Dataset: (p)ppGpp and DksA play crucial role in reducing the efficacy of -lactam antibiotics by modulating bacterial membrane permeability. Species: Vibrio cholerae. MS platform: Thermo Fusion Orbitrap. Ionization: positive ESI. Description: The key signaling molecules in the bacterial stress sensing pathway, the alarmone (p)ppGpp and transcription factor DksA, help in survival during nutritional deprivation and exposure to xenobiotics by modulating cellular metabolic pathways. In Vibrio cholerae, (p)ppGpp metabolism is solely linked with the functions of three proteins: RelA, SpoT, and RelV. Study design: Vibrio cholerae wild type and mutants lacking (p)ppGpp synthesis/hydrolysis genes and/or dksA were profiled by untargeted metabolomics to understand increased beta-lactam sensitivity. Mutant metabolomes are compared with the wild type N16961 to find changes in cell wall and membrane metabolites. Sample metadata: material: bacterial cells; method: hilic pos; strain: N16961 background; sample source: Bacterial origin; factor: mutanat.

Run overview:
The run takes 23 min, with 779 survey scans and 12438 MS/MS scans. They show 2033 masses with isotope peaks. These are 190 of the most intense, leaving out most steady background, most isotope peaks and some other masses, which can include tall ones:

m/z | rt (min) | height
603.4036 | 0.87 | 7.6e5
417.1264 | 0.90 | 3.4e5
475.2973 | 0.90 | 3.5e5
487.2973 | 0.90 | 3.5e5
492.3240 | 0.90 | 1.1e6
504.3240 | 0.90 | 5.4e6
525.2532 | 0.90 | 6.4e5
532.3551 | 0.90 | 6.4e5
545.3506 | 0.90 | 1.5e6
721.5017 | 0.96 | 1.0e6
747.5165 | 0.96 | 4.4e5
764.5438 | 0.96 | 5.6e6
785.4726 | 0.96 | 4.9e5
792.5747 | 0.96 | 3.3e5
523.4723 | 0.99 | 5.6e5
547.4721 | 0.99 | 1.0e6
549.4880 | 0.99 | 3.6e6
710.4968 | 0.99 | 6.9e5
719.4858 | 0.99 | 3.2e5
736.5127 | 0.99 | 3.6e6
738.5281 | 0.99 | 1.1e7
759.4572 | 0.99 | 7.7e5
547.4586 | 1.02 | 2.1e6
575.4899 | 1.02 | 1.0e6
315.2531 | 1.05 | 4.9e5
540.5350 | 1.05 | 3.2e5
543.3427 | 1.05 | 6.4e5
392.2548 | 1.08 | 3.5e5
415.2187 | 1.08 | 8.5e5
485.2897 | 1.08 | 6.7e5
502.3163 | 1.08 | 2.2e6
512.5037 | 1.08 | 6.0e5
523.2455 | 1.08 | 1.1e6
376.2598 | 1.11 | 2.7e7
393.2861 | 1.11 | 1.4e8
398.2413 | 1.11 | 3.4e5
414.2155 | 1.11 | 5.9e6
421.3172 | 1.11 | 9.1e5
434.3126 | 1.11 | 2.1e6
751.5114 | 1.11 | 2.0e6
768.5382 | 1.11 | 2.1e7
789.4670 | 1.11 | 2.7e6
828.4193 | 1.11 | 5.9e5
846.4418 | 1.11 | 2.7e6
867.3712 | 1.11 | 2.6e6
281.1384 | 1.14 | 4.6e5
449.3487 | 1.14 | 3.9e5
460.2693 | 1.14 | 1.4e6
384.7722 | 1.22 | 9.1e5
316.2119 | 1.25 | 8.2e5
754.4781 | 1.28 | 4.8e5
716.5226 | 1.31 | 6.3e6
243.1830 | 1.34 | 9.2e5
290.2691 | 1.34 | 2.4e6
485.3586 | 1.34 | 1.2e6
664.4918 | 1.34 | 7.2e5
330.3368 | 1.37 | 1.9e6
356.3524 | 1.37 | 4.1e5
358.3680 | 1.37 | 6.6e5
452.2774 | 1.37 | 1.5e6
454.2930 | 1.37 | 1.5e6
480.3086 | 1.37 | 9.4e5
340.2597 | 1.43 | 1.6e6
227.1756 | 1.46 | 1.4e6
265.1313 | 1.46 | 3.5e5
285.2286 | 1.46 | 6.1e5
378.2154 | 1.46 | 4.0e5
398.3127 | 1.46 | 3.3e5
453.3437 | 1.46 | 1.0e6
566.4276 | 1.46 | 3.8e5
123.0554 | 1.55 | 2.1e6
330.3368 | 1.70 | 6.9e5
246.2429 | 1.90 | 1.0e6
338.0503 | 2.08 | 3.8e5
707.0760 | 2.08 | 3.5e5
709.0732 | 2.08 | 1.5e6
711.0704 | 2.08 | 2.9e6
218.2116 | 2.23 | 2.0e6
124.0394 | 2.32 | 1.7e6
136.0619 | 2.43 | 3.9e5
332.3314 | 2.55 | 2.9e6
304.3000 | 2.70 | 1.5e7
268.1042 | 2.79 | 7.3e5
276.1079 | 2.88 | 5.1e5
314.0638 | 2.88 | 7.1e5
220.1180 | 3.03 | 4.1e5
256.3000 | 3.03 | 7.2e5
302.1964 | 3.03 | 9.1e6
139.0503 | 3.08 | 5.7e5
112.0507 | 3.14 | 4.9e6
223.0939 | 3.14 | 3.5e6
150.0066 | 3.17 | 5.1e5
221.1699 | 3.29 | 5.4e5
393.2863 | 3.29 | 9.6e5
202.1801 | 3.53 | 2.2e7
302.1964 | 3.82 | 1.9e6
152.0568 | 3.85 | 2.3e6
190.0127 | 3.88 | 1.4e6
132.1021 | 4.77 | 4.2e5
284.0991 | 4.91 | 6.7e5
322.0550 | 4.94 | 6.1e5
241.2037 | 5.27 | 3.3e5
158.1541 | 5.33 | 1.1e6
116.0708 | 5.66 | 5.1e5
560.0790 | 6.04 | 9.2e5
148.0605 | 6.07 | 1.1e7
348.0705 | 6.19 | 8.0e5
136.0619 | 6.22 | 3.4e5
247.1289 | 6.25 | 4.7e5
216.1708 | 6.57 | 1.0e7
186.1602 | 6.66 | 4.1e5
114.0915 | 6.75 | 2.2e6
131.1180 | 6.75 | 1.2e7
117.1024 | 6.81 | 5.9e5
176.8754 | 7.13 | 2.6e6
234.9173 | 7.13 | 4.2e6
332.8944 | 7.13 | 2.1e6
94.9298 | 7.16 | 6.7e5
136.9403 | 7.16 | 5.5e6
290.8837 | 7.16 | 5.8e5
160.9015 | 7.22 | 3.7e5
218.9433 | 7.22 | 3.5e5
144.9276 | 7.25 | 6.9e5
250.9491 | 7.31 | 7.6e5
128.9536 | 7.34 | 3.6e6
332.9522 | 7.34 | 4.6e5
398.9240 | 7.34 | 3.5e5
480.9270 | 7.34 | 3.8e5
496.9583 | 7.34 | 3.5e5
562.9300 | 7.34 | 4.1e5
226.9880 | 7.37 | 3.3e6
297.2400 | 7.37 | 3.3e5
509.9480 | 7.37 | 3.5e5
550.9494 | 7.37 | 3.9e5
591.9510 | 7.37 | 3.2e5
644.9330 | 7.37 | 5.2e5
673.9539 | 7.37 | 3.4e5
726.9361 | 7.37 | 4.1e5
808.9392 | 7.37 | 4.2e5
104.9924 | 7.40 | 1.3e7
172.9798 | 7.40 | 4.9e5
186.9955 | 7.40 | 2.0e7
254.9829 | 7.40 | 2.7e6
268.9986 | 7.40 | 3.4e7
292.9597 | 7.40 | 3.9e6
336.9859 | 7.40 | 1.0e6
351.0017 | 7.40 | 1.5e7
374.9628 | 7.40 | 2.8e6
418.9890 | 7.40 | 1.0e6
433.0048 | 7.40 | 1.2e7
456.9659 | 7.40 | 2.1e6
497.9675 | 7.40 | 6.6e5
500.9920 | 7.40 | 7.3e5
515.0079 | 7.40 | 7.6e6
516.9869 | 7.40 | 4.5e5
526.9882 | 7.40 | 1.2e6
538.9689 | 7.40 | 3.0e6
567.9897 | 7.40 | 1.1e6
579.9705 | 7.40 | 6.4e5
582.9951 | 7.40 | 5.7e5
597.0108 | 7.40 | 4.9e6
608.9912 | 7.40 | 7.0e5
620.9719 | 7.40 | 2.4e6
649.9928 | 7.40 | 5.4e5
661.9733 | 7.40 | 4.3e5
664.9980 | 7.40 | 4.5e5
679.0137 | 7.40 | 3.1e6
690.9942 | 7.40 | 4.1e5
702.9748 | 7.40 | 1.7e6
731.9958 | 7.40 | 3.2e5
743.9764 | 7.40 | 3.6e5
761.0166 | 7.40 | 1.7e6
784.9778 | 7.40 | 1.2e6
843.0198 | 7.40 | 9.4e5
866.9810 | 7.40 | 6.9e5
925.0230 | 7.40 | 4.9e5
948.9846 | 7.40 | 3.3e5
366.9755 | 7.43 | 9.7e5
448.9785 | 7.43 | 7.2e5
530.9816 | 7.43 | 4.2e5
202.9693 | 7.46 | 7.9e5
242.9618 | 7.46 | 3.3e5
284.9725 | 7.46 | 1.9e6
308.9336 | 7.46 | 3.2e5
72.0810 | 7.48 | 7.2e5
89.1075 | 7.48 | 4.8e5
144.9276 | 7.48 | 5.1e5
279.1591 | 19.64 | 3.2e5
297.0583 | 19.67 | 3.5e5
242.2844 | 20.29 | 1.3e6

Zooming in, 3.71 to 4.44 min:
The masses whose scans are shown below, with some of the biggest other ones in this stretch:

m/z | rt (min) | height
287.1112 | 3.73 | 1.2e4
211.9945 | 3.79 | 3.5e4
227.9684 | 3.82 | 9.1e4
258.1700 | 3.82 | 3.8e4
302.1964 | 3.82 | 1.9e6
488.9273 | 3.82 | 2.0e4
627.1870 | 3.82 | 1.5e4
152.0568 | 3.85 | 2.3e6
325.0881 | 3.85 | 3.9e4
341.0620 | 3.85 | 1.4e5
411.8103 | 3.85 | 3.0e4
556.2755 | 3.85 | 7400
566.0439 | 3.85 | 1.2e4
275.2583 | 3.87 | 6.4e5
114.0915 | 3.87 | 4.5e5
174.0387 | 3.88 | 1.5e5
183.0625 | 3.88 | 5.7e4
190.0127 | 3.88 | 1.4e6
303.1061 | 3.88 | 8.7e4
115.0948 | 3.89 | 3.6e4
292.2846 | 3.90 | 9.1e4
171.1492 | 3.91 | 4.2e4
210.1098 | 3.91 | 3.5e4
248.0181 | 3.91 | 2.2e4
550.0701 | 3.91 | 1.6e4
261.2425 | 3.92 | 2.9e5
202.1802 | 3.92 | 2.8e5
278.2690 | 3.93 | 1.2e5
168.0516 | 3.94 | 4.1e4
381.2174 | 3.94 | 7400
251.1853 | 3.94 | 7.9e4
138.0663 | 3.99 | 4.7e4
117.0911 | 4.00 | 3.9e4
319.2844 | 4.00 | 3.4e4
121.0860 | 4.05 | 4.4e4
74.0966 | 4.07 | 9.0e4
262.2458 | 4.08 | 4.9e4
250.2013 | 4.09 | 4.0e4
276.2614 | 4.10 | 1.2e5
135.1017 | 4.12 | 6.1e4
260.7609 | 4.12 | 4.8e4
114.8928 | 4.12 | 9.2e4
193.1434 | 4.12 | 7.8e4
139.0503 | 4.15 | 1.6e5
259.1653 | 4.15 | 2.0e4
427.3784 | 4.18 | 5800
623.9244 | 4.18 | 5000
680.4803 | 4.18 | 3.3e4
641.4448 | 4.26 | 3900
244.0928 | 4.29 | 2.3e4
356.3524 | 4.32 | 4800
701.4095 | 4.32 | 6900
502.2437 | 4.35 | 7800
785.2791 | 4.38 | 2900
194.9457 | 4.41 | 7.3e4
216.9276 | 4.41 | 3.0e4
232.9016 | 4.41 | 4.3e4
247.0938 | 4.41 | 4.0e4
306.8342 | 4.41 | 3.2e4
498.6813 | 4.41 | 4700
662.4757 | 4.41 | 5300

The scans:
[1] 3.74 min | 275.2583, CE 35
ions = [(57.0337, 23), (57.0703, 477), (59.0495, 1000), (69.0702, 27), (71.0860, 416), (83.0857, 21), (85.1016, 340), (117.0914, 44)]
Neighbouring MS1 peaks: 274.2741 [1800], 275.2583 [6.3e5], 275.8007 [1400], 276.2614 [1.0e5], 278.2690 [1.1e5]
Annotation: Likely formula C16H34O3 ([M+H]+, ion C16H35O3+). (p = 0.99).
Annotated peaks:
- m/z 117.0914 C6H13O2+
- m/z 85.1016 C6H13+
- m/z 71.0860 C5H11+
- m/z 59.0495 C3H7O+
- m/z 57.0703 C4H9+
Possible structures for C16H34O3 [M+H]+ (probability):
- 1-(1-decoxypropan-2-yloxy)propan-2-ol, CCCCCCCCCCOCC(C)OCC(C)O: 0.11
- CC(C)CCCC(C)CCOCC(C)OCC(C)O (in silico): 0.08
- none of these: 0.81

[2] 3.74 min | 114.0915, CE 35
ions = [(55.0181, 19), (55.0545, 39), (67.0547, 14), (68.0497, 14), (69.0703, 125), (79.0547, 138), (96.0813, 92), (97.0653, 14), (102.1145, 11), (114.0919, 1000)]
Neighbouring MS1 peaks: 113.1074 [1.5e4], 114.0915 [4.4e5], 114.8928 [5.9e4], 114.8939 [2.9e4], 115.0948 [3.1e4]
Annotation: Composition C6H12NO+; not identified further. (p = 1.00).
Annotated peaks:
- m/z 114.0919 C6H12NO+ (precursor)
- m/z 97.0653 C6H9O+ (loss of NH3)
- m/z 96.0813 C6H10N+ (loss of H2O)
- m/z 79.0547 C6H7+ (loss of H2O + NH3)
- m/z 69.0703 C5H9+ (loss of CH3NO)
- m/z 68.0497 C4H6N+ (loss of C2H6O)
- m/z 67.0547 C5H7+ (loss of CH5NO)
- m/z 55.0545 C4H7+ (loss of C2H5NO)
- m/z 55.0181 C3H3O+ (loss of C3H9N)

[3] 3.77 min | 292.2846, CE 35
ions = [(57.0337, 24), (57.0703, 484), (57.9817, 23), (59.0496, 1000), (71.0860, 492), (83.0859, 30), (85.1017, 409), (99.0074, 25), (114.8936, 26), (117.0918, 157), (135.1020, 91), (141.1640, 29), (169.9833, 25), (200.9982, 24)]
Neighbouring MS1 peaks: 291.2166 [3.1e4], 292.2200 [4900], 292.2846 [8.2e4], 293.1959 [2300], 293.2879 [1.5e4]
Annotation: Likely formula C16H34O3 ([M+NH4]+, ion C16H38NO3+). (p = 0.95).
Annotated peaks:
- m/z 135.1020 C6H15O3+
- m/z 117.0918 C6H13O2+
- m/z 85.1017 C6H13+
- m/z 71.0860 C5H11+
- m/z 59.0496 C3H7O+
- m/z 57.0703 C4H9+

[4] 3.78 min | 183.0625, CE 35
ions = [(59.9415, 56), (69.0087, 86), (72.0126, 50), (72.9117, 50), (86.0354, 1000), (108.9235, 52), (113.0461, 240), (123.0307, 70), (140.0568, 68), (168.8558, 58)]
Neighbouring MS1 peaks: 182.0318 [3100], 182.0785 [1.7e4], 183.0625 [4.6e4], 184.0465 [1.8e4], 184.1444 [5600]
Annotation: Likely formula C5H6N6O2 ([M+H]+, ion C5H7N6O2+). (p = 0.94).
Annotated peaks:
- m/z 123.0307 C4H3N4O+ (loss of CH4N2O)
- m/z 69.0087 C2HN2O+

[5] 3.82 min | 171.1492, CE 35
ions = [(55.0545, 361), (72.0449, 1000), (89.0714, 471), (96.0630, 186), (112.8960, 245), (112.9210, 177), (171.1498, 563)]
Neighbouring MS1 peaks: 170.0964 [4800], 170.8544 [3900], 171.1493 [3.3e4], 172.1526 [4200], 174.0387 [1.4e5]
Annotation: Likely formula C9H18N2O ([M+H]+, ion C9H19N2O+). (p = 0.94).
Annotated peaks:
- m/z 171.1498 C9H19N2O+ (precursor)
- m/z 89.0714 C3H9N2O+ (loss of C6H10)
- m/z 72.0449 C3H6NO+ (loss of C6H13N)
- m/z 55.0545 C4H7+
Possible structures for C9H18N2O [M+H]+ (probability):
- 3-Cyclohexyl-1,1-dimethylurea, CN(C)C(=O)NC1CCCCC1: 0.19
- none of these: 0.81

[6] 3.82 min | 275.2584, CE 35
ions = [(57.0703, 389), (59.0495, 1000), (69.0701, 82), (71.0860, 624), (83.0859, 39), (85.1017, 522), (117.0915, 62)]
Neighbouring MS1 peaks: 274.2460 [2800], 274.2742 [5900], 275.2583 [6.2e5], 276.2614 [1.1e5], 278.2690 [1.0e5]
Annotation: Likely formula C16H34O3 ([M+H]+, ion C16H35O3+). (p = 0.99).
Annotated peaks:
- m/z 117.0915 C6H13O2+
- m/z 85.1017 C6H13+
- m/z 71.0860 C5H11+
- m/z 69.0701 C5H9+
- m/z 59.0495 C3H7O+
- m/z 57.0703 C4H9+
Possible structures for C16H34O3 [M+H]+ (probability):
- 1-(1-decoxypropan-2-yloxy)propan-2-ol, CCCCCCCCCCOCC(C)OCC(C)O: 0.11
- CC(C)CCCC(C)CCOCC(C)OCC(C)O (in silico): 0.08
- none of these: 0.81

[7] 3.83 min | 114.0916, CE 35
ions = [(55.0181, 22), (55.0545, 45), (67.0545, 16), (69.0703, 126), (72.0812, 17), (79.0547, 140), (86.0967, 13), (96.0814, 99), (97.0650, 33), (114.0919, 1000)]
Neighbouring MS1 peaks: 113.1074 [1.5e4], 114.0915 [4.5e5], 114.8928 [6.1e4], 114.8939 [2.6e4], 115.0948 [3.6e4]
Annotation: Composition C6H12NO+; not identified further. (p = 1.00).
Annotated peaks:
- m/z 114.0919 C6H12NO+ (precursor)
- m/z 97.0650 C6H9O+ (loss of NH3)
- m/z 96.0814 C6H10N+ (loss of H2O)
- m/z 86.0967 C5H12N+ (loss of CO)
- m/z 79.0547 C6H7+ (loss of H2O + NH3)
- m/z 72.0812 C4H10N+ (loss of C2H2O)
- m/z 69.0703 C5H9+ (loss of CH3NO)
- m/z 67.0545 C5H7+ (loss of CH5NO)
- m/z 55.0545 C4H7+ (loss of C2H5NO)
- m/z 55.0181 C3H3O+ (loss of C3H9N)

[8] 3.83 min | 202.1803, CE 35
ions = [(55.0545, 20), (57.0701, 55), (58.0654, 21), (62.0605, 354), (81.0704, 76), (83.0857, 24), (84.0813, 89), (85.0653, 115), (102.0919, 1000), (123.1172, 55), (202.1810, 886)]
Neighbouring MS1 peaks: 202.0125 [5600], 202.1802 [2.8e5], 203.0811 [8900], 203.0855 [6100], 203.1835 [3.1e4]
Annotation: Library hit: 4-Hydroxy-1-(2-hydroxyethyl)-2,2,6,6-tetramethylpiperidine; C11H23NO2; [M+H]+; CC1(C)CC(O)CC(C)(C)N1CCO.
Annotated peaks:
- m/z 202.1810 C11H24NO2+ (precursor)
- m/z 123.1172 C9H15+
- m/z 102.0919 C5H12NO+
- m/z 85.0653 C5H9O+
- m/z 84.0813 C5H10N+ tetrahydropyridinium (piperidine type)
- m/z 83.0857 C6H11+
- m/z 81.0704 C6H9+
- m/z 62.0605 C2H8NO+
- m/z 58.0654 C3H8N+
- m/z 57.0701 C4H9+
- m/z 55.0545 C4H7+

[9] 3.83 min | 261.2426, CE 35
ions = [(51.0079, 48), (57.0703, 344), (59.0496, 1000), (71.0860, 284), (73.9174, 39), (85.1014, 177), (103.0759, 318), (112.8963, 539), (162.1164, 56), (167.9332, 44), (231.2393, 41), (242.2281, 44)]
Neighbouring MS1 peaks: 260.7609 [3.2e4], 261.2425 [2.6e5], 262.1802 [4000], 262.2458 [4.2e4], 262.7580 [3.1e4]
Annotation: Likely formula C15H32O3 ([M+H]+, ion C15H33O3+). (p = 0.97). Likely class: Organooxygen compounds.
Annotated peaks:
- m/z 103.0759 C5H11O2+
- m/z 85.1014 C6H13+
- m/z 71.0860 C5H11+
- m/z 59.0496 C3H7O+
- m/z 57.0703 C4H9+
Possible structures for C15H32O3 [M+H]+ (probability):
- 1-[2-(2-methoxyethoxy)ethoxy]decane, CCCCCCCCCCOCCOCCOC: 0.45
- none of these: 0.55

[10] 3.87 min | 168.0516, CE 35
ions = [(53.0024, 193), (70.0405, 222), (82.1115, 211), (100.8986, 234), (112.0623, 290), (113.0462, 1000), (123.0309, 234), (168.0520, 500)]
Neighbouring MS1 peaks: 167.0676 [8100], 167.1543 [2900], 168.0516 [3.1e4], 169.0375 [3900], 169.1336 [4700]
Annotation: Likely formula C5H5N5O2 ([M+H]+, ion C5H6N5O2+). (p = 0.87).
Annotated peaks:
- m/z 168.0520 C5H6N5O2+ (precursor)
- m/z 123.0309 C4H3N4O+ (loss of CH3NO)
Possible structures for C5H5N5O2 [M+H]+ (probability):
- Nc1c(=O)ncn2c(=O)[nH][nH]c12: 0.26
- 2,8-Dihydroxyadenine, Nc1nc(O)nc2nc(O)[nH]c12: 0.14
- 8-Hydroxy-guanine, Nc1nc(=O)c2[nH]c(=O)[nH]c2[nH]1: 0.08
- 6-amino-4H-[1,2,4]triazolo[1,5-a]pyrimidine-5,7-dione, NC1C(=O)Nc2ncnn2C1=O: 0.07
- none of these: 0.45

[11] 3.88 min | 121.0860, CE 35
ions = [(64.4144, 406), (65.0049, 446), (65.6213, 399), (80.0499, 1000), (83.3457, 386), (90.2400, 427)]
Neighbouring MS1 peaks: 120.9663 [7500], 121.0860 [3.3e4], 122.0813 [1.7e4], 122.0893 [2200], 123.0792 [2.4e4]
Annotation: Ion formula probably C5H13O3+. This scan alone may not settle the call. Some main peaks are unassigned, so the spectrum may be mixed.

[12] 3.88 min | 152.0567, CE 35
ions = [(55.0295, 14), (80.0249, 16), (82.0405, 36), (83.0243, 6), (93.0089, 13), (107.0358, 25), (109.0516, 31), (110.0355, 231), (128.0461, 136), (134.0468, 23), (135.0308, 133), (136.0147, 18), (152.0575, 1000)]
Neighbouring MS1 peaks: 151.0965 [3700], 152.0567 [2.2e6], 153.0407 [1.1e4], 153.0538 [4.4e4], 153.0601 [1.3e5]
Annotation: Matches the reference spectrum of guanine. Formula C5H5N5O, ion [M+H]+, structure Nc1nc2nc[nH]c2c(=O)[nH]1. Class: Organoheterocyclic compounds / Imidazopyrimidines.
Annotated peaks:
- m/z 152.0575 C5H6N5O+ (precursor)
- m/z 135.0308 C5H3N4O+ (loss of NH3)
- m/z 134.0468 C5H4N5+ (loss of H2O)
- m/z 110.0355 C4H4N3O+ (loss of CH2N2)
- m/z 109.0516 C4H5N4+ (loss of HNCO)

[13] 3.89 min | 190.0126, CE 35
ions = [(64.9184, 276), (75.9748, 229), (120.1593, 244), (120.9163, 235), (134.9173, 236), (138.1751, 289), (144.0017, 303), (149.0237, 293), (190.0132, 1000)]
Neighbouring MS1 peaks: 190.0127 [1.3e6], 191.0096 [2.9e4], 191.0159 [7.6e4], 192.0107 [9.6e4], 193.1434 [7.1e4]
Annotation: Appears at about the same time as scan 12, and together they fit one molecule, C5H5N5O, as [M+H]+ there and [M+K]+ here. The ion is then C5H5KN5O+.

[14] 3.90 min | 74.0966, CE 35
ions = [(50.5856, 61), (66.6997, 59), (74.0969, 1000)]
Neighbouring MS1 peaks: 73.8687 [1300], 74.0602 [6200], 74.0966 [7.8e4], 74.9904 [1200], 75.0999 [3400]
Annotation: Ion formula probably C4H12N+. This scan alone may not settle the call.

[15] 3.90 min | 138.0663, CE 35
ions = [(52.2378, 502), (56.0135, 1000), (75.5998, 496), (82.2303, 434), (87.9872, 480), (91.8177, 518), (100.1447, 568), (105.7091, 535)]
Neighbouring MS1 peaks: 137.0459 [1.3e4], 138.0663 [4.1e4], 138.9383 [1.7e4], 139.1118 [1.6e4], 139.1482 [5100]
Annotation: Composition C6H8N3O+; not identified further. This scan alone may not settle the call. Some main peaks are unassigned, so the spectrum may be mixed.

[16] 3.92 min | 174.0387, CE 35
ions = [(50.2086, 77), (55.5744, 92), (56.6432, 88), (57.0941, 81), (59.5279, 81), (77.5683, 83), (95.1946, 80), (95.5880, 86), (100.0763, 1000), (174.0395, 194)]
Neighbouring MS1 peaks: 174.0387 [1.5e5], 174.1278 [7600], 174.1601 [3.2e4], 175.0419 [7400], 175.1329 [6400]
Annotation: Appears at about the same time as scan 12, and the two masses fit one molecule, C5H5N5O, as [M+H]+ there and [M+Na]+ here. The ion is then C5H5N5NaO+.

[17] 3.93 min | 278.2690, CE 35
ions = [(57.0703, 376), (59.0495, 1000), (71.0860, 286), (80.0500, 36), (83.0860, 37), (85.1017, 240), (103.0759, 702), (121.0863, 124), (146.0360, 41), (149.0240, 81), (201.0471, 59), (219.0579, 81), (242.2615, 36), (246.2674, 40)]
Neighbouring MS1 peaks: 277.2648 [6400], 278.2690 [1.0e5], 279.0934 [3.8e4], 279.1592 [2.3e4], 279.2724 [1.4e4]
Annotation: [M+NH4]+ of C15H32O3; a weak lead is 1-[2-(2-methoxyethoxy)ethoxy]decane, CCCCCCCCCCOCCOCCOC or something close to it. (p = 0.52). Likely class: Organooxygen compounds.
Annotated peaks:
- m/z 121.0863 C5H13O3+
- m/z 103.0759 C5H11O2+
- m/z 85.1017 C6H13+
- m/z 71.0860 C5H11+
- m/z 59.0495 C3H7O+
- m/z 57.0703 C4H9+

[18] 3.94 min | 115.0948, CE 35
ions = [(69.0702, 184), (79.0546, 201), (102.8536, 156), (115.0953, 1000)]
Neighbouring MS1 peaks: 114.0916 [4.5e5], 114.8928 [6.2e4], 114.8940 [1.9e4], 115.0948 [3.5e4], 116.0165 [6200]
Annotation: Composition C6H12NO+; not identified further. What was isolated is the M+1 isotope of that ion. (p = 0.98) The spectrum may be mixed.

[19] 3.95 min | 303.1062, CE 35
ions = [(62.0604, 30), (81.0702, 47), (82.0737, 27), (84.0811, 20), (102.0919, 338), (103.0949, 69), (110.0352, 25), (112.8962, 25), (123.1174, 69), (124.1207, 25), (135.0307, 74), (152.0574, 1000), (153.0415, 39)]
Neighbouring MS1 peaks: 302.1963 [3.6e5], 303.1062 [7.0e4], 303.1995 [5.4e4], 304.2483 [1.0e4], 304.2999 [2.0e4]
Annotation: Elutes with scan 12, and together they fit one molecule, C5H5N5O, as [M+H]+ there and [2M+H]+ here. Likely guanine, Nc1nc(O)c2[nH]cnc2n1 (C5H5N5O, [2M+H]+). (p = 0.86). Likely class: Imidazopyrimidines. Another ion of the same compound would help confirm this.
Annotated peaks:
- m/z 152.0574 C5H6N5O+
- m/z 135.0307 C5H3N4O+ (piece *c1nc(O)c2[nH]cnc2n1)

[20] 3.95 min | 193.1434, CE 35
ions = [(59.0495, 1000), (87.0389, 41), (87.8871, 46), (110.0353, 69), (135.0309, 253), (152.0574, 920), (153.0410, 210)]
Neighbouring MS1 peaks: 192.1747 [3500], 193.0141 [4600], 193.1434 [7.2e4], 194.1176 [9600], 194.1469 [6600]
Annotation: Likely formula C9H20O4 ([M+H]+, ion C9H21O4+). Some main peaks are unassigned, so the spectrum may be mixed.

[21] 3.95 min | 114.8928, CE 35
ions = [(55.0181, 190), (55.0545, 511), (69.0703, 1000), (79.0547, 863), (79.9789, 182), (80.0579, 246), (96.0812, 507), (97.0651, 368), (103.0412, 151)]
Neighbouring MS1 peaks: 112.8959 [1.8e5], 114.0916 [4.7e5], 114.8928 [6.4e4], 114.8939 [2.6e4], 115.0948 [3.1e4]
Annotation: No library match. No confident formula. The spectrum may be mixed.

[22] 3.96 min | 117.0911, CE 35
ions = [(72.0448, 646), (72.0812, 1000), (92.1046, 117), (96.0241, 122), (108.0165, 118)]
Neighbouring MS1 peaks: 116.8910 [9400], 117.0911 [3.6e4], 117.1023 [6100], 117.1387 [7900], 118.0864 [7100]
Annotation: Composition C6H13O2+; not identified further. May be an in-source fragment. Some main peaks are unassigned, so the spectrum may be mixed.

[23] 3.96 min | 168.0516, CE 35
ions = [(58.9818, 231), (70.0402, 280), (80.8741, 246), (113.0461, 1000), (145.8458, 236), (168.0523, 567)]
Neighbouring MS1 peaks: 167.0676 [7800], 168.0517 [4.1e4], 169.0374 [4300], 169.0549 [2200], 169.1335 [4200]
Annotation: Likely formula C5H5N5O2 ([M+H]+, ion C5H6N5O2+). (p = 0.78).
Possible structures for C5H5N5O2 [M+H]+ (probability):
- 1-hydroxy-6-imino-7,9-dihydropurin-8-one, N=c1c2[nH]c(=O)[nH]c2ncn1O: 0.15
- Nc1c(=O)ncn2c(=O)[nH][nH]c12: 0.06
- 2,8-Dihydroxyadenine, Nc1nc(O)nc2nc(O)[nH]c12: 0.05
- none of these: 0.74

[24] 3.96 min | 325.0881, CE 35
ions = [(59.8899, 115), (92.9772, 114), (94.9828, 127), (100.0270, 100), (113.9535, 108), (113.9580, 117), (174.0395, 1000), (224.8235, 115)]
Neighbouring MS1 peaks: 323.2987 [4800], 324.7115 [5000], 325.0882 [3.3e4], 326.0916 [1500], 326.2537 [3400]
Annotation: Elutes with scan 12, and the two masses fit one molecule, C5H5N5O, as [M+H]+ there and [2M+Na]+ here. Likely guanine, Nc1nc(O)c2[nH]cnc2n1 (C5H5N5O, [2M+Na]+). Another ion of the same compound would help confirm this. (p = 0.84).
Annotated peaks:
- m/z 174.0395 C5H5N5NaO+

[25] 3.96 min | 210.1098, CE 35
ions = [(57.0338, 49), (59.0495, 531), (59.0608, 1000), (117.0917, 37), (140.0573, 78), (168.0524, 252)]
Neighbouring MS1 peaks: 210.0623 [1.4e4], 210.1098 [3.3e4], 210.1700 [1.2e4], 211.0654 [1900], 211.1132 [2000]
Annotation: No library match. No confident formula.

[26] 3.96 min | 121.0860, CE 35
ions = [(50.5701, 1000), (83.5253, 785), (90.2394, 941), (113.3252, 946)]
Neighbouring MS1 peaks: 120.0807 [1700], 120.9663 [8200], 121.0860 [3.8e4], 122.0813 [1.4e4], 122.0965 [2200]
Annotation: Ion formula probably C5H13O3+. This scan alone may not settle the call. Some main peaks are unassigned, so the spectrum may be mixed.

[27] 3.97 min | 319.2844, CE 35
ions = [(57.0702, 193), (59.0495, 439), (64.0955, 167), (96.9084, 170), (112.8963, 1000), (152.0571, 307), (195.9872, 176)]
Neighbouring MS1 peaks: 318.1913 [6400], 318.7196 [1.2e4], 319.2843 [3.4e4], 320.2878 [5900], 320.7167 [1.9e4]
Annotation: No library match. No confident formula.

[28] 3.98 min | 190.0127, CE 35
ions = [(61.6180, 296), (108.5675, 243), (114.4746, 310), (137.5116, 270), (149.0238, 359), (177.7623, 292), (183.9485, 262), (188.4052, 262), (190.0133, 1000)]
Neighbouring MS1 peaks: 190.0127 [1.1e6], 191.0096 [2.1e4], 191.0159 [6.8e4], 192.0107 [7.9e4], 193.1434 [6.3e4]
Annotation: Comes out with scan 12, and together they fit one molecule, C5H5N5O, as [M+H]+ there and [M+K]+ here. That would make the ion C5H5KN5O+.

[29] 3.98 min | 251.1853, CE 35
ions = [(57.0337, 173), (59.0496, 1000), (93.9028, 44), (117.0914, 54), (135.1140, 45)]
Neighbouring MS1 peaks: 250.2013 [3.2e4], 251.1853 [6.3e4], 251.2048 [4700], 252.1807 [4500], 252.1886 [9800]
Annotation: [M+H]+ of C12H26O5; best candidate, uncertain: Tetrapropylene glycol, CC(O)COC(C)COC(C)COC(C)CO. (p = 0.53). Likely class: Organooxygen compounds.
Annotated peaks:
- m/z 117.0914 C6H13O2+
- m/z 59.0496 C3H7O+
- m/z 57.0337 C3H5O+
Possible structures for C12H26O5 [M+H]+ (probability):
- Tetrapropylene glycol, CC(O)COC(C)COC(C)COC(C)CO: 0.53
- CC(O)COC(C)COCC(C)OCC(C)O: 0.06
- 1-[2-[2-(2-hydroxypropoxy)propoxy]propoxy]propan-2-ol, CC(O)COCC(C)OCC(C)OCC(C)O: 0.05
- CC(O)COCC(C)OC(C)COCC(C)O: 0.05
- 3-[3-[3-(3-hydroxypropoxy)propoxy]propoxy]propan-1-ol, OCCCOCCCOCCCOCCCO: 0.05
- none of these: 0.26

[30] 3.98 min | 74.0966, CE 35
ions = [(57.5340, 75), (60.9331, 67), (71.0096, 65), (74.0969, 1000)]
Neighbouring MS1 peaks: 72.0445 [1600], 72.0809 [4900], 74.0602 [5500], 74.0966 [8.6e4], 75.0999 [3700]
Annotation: Ion formula probably C4H12N+. This scan alone may not settle the call.

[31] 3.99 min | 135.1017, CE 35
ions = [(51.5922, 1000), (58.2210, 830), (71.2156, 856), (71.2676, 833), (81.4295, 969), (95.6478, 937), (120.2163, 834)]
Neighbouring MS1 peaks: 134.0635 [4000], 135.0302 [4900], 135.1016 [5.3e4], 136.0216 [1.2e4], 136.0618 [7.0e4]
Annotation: Composition C6H15O3+; not identified further. This scan alone may not settle the call. Some main peaks are unassigned, so the spectrum may be mixed.

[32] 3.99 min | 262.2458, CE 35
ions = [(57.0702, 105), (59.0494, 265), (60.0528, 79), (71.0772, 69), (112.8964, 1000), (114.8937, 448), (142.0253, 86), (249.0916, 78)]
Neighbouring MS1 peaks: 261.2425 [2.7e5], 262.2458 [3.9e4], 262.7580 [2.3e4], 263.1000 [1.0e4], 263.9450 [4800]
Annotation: Composition C15H33O3+; not identified further. What was isolated is the M+1 isotope of that ion.

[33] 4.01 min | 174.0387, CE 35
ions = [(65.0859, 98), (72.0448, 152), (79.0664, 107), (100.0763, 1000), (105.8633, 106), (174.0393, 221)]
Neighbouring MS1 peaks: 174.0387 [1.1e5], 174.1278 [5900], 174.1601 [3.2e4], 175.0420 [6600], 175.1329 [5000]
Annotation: Elutes with scan 12, and the two masses fit one molecule, C5H5N5O, as [M+H]+ there and [M+Na]+ here. So this ion is probably C5H5N5NaO+.

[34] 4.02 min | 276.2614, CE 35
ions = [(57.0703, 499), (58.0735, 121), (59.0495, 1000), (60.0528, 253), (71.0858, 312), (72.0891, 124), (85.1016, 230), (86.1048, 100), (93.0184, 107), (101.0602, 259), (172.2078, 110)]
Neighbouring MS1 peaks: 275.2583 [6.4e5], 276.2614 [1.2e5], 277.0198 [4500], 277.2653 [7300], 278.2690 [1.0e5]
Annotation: Likely formula C16H34O3 ([M+H]+, ion C16H35O3+). What was isolated is the M+1 isotope of that ion. (p = 0.92)

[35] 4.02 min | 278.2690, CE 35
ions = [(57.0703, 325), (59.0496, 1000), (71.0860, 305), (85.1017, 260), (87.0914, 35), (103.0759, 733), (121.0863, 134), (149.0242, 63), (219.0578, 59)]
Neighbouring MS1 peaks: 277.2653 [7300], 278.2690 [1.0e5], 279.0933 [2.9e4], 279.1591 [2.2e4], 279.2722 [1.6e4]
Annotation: [M+NH4]+ of C15H32O3; a weak lead is 1-[2-(2-methoxyethoxy)ethoxy]decane, CCCCCCCCCCOCCOCCOC or something close to it. (p = 0.52). Likely class: Organooxygen compounds.
Annotated peaks:
- m/z 121.0863 C5H13O3+
- m/z 103.0759 C5H11O2+
- m/z 85.1017 C6H13+
- m/z 71.0860 C5H11+
- m/z 59.0496 C3H7O+
- m/z 57.0703 C4H9+

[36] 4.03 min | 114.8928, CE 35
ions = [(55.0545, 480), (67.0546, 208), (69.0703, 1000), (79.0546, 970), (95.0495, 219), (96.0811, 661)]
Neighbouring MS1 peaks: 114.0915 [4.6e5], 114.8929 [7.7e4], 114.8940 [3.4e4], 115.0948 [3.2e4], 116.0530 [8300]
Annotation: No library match. No confident formula.

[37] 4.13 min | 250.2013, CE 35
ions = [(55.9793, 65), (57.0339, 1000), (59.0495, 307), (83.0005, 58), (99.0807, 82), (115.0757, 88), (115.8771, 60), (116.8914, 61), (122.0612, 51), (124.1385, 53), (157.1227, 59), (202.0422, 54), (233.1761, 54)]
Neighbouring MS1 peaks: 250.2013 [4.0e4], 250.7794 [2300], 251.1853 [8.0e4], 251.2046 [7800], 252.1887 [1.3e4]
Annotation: Ion formula probably C12H28NO4+. (p = 0.67).
Annotated peaks:
- m/z 233.1761 C12H25O4+ (loss of NH3)
- m/z 157.1227 C9H17O2+
- m/z 115.0757 C6H11O2+
- m/z 99.0807 C6H11O+
- m/z 59.0495 C3H7O+
- m/z 57.0339 C3H5O+
Possible structures for C12H24O4 [M+NH4]+ (probability):
- C=CCOCC(C)OCC(C)OCC(C)O: 0.31
- 2-[2-(2-prop-2-enoxypropoxy)propoxy]propan-1-ol, C=CCOC(C)COC(C)COC(C)CO: 0.05
- none of these: 0.64

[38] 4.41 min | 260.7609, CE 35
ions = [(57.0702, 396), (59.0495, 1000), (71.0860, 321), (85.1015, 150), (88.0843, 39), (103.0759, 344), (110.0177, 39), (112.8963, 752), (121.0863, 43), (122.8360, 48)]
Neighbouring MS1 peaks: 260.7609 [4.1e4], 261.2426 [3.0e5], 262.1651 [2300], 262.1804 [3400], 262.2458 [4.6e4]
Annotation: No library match. No confident formula. The spectrum may be mixed.

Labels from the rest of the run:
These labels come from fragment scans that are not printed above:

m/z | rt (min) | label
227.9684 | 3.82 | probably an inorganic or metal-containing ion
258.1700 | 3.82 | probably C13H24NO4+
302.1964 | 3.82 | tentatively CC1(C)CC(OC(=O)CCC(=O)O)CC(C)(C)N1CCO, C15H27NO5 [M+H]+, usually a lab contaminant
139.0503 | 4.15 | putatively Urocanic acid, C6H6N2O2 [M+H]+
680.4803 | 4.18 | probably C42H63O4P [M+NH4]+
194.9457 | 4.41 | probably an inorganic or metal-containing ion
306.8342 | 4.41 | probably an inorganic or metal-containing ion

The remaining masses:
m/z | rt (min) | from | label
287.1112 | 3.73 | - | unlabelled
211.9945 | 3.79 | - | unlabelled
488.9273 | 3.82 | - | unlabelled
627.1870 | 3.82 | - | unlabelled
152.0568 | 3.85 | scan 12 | putatively guanine, C5H5N5O [M+H]+
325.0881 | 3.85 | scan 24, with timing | probably [2M+Na]+ of the molecule that gives 152.0568 (putatively guanine)
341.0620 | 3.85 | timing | probably [2M+K]+ of the molecule that gives 152.0568 (putatively guanine)
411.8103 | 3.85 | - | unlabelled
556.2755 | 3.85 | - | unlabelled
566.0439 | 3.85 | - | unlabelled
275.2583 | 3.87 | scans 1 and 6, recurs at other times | probably C16H34O3 [M+H]+ (perhaps background, or a peak's tail)
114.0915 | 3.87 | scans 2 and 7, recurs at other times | C6H12NO+ (perhaps background, or a peak's tail)
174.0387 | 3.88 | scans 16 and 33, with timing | probably [M+Na]+ of the molecule that gives 152.0568 (putatively guanine)
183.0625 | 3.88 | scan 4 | probably C5H6N6O2 [M+H]+
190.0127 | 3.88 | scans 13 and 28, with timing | probably [M+K]+ of the molecule that gives 152.0568 (putatively guanine)
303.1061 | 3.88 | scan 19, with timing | probably [2M+H]+ of the molecule that gives 152.0568 (putatively guanine)
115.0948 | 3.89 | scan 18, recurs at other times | perhaps an isotope peak of C6H12NO+ (perhaps background, or a peak's tail)
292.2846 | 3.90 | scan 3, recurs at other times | probably C16H34O3 [M+NH4]+ (perhaps background, or a peak's tail)
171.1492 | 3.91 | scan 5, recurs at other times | probably C9H18N2O [M+H]+ (perhaps background, or a peak's tail)
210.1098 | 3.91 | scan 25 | unlabelled
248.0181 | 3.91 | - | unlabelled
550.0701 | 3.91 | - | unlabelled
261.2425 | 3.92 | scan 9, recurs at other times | probably C15H32O3 [M+H]+ (perhaps background, or a peak's tail)
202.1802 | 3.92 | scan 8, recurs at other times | putatively 4-Hydroxy-1-(2-hydroxyethyl)-2,2,6,6-tetramethylpiperidine, C11H23NO2 [M+H]+, usually a lab contaminant (perhaps background, or a peak's tail)
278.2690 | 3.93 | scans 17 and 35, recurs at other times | tentatively 1-[2-(2-methoxyethoxy)ethoxy]decane or an isomer, C15H32O3 [M+NH4]+, usually a lab contaminant (perhaps background, or a peak's tail)
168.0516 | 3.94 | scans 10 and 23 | probably C5H5N5O2 [M+H]+
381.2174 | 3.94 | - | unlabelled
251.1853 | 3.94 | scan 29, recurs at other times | tentatively Tetrapropylene glycol, C12H26O5 [M+H]+, usually a lab contaminant (perhaps background, or a peak's tail)
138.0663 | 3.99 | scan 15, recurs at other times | probably C6H8N3O+ (the spectrum may be mixed) (perhaps background, or a peak's tail)
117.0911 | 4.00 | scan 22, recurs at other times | probably C6H13O2+ (the spectrum may be mixed) (perhaps background, or a peak's tail)
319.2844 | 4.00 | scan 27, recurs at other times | unlabelled (perhaps background, or a peak's tail)
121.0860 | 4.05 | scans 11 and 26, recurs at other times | tentatively C5H13O3+ (the spectrum may be mixed) (perhaps background, or a peak's tail)
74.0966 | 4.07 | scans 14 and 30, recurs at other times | tentatively C4H12N+ (perhaps background, or a peak's tail)
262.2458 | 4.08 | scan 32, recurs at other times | perhaps an isotope peak of C15H33O3+ (perhaps background, or a peak's tail)
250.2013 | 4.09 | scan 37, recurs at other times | tentatively C12H28NO4+ (perhaps background, or a peak's tail)
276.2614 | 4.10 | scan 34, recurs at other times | perhaps an isotope peak of C16H35O3+ (perhaps background, or a peak's tail)
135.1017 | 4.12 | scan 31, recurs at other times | probably C6H15O3+ (the spectrum may be mixed) (perhaps background, or a peak's tail)
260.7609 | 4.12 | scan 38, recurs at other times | unlabelled (perhaps background, or a peak's tail)
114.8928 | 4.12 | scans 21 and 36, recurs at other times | unlabelled (perhaps background, or a peak's tail)
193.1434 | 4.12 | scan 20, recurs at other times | probably C9H20O4 [M+H]+ (the spectrum may be mixed) (perhaps background, or a peak's tail)
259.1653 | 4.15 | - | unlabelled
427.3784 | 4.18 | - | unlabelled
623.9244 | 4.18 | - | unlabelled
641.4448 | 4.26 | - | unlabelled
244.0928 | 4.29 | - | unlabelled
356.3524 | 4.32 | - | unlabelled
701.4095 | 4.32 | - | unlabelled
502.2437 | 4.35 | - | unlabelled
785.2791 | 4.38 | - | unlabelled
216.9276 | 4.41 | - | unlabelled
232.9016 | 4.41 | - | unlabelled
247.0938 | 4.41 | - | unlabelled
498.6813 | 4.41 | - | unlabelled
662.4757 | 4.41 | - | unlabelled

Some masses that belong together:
- At 3.85 min, 6 masses probably come from one molecule, putatively guanine (C5H5N5O): 152.0568 [M+H]+, 174.0387 [M+Na]+, 190.0127 [M+K]+, 303.1061 [2M+H]+, 325.0881 [2M+Na]+ and 341.0620 [2M+K]+.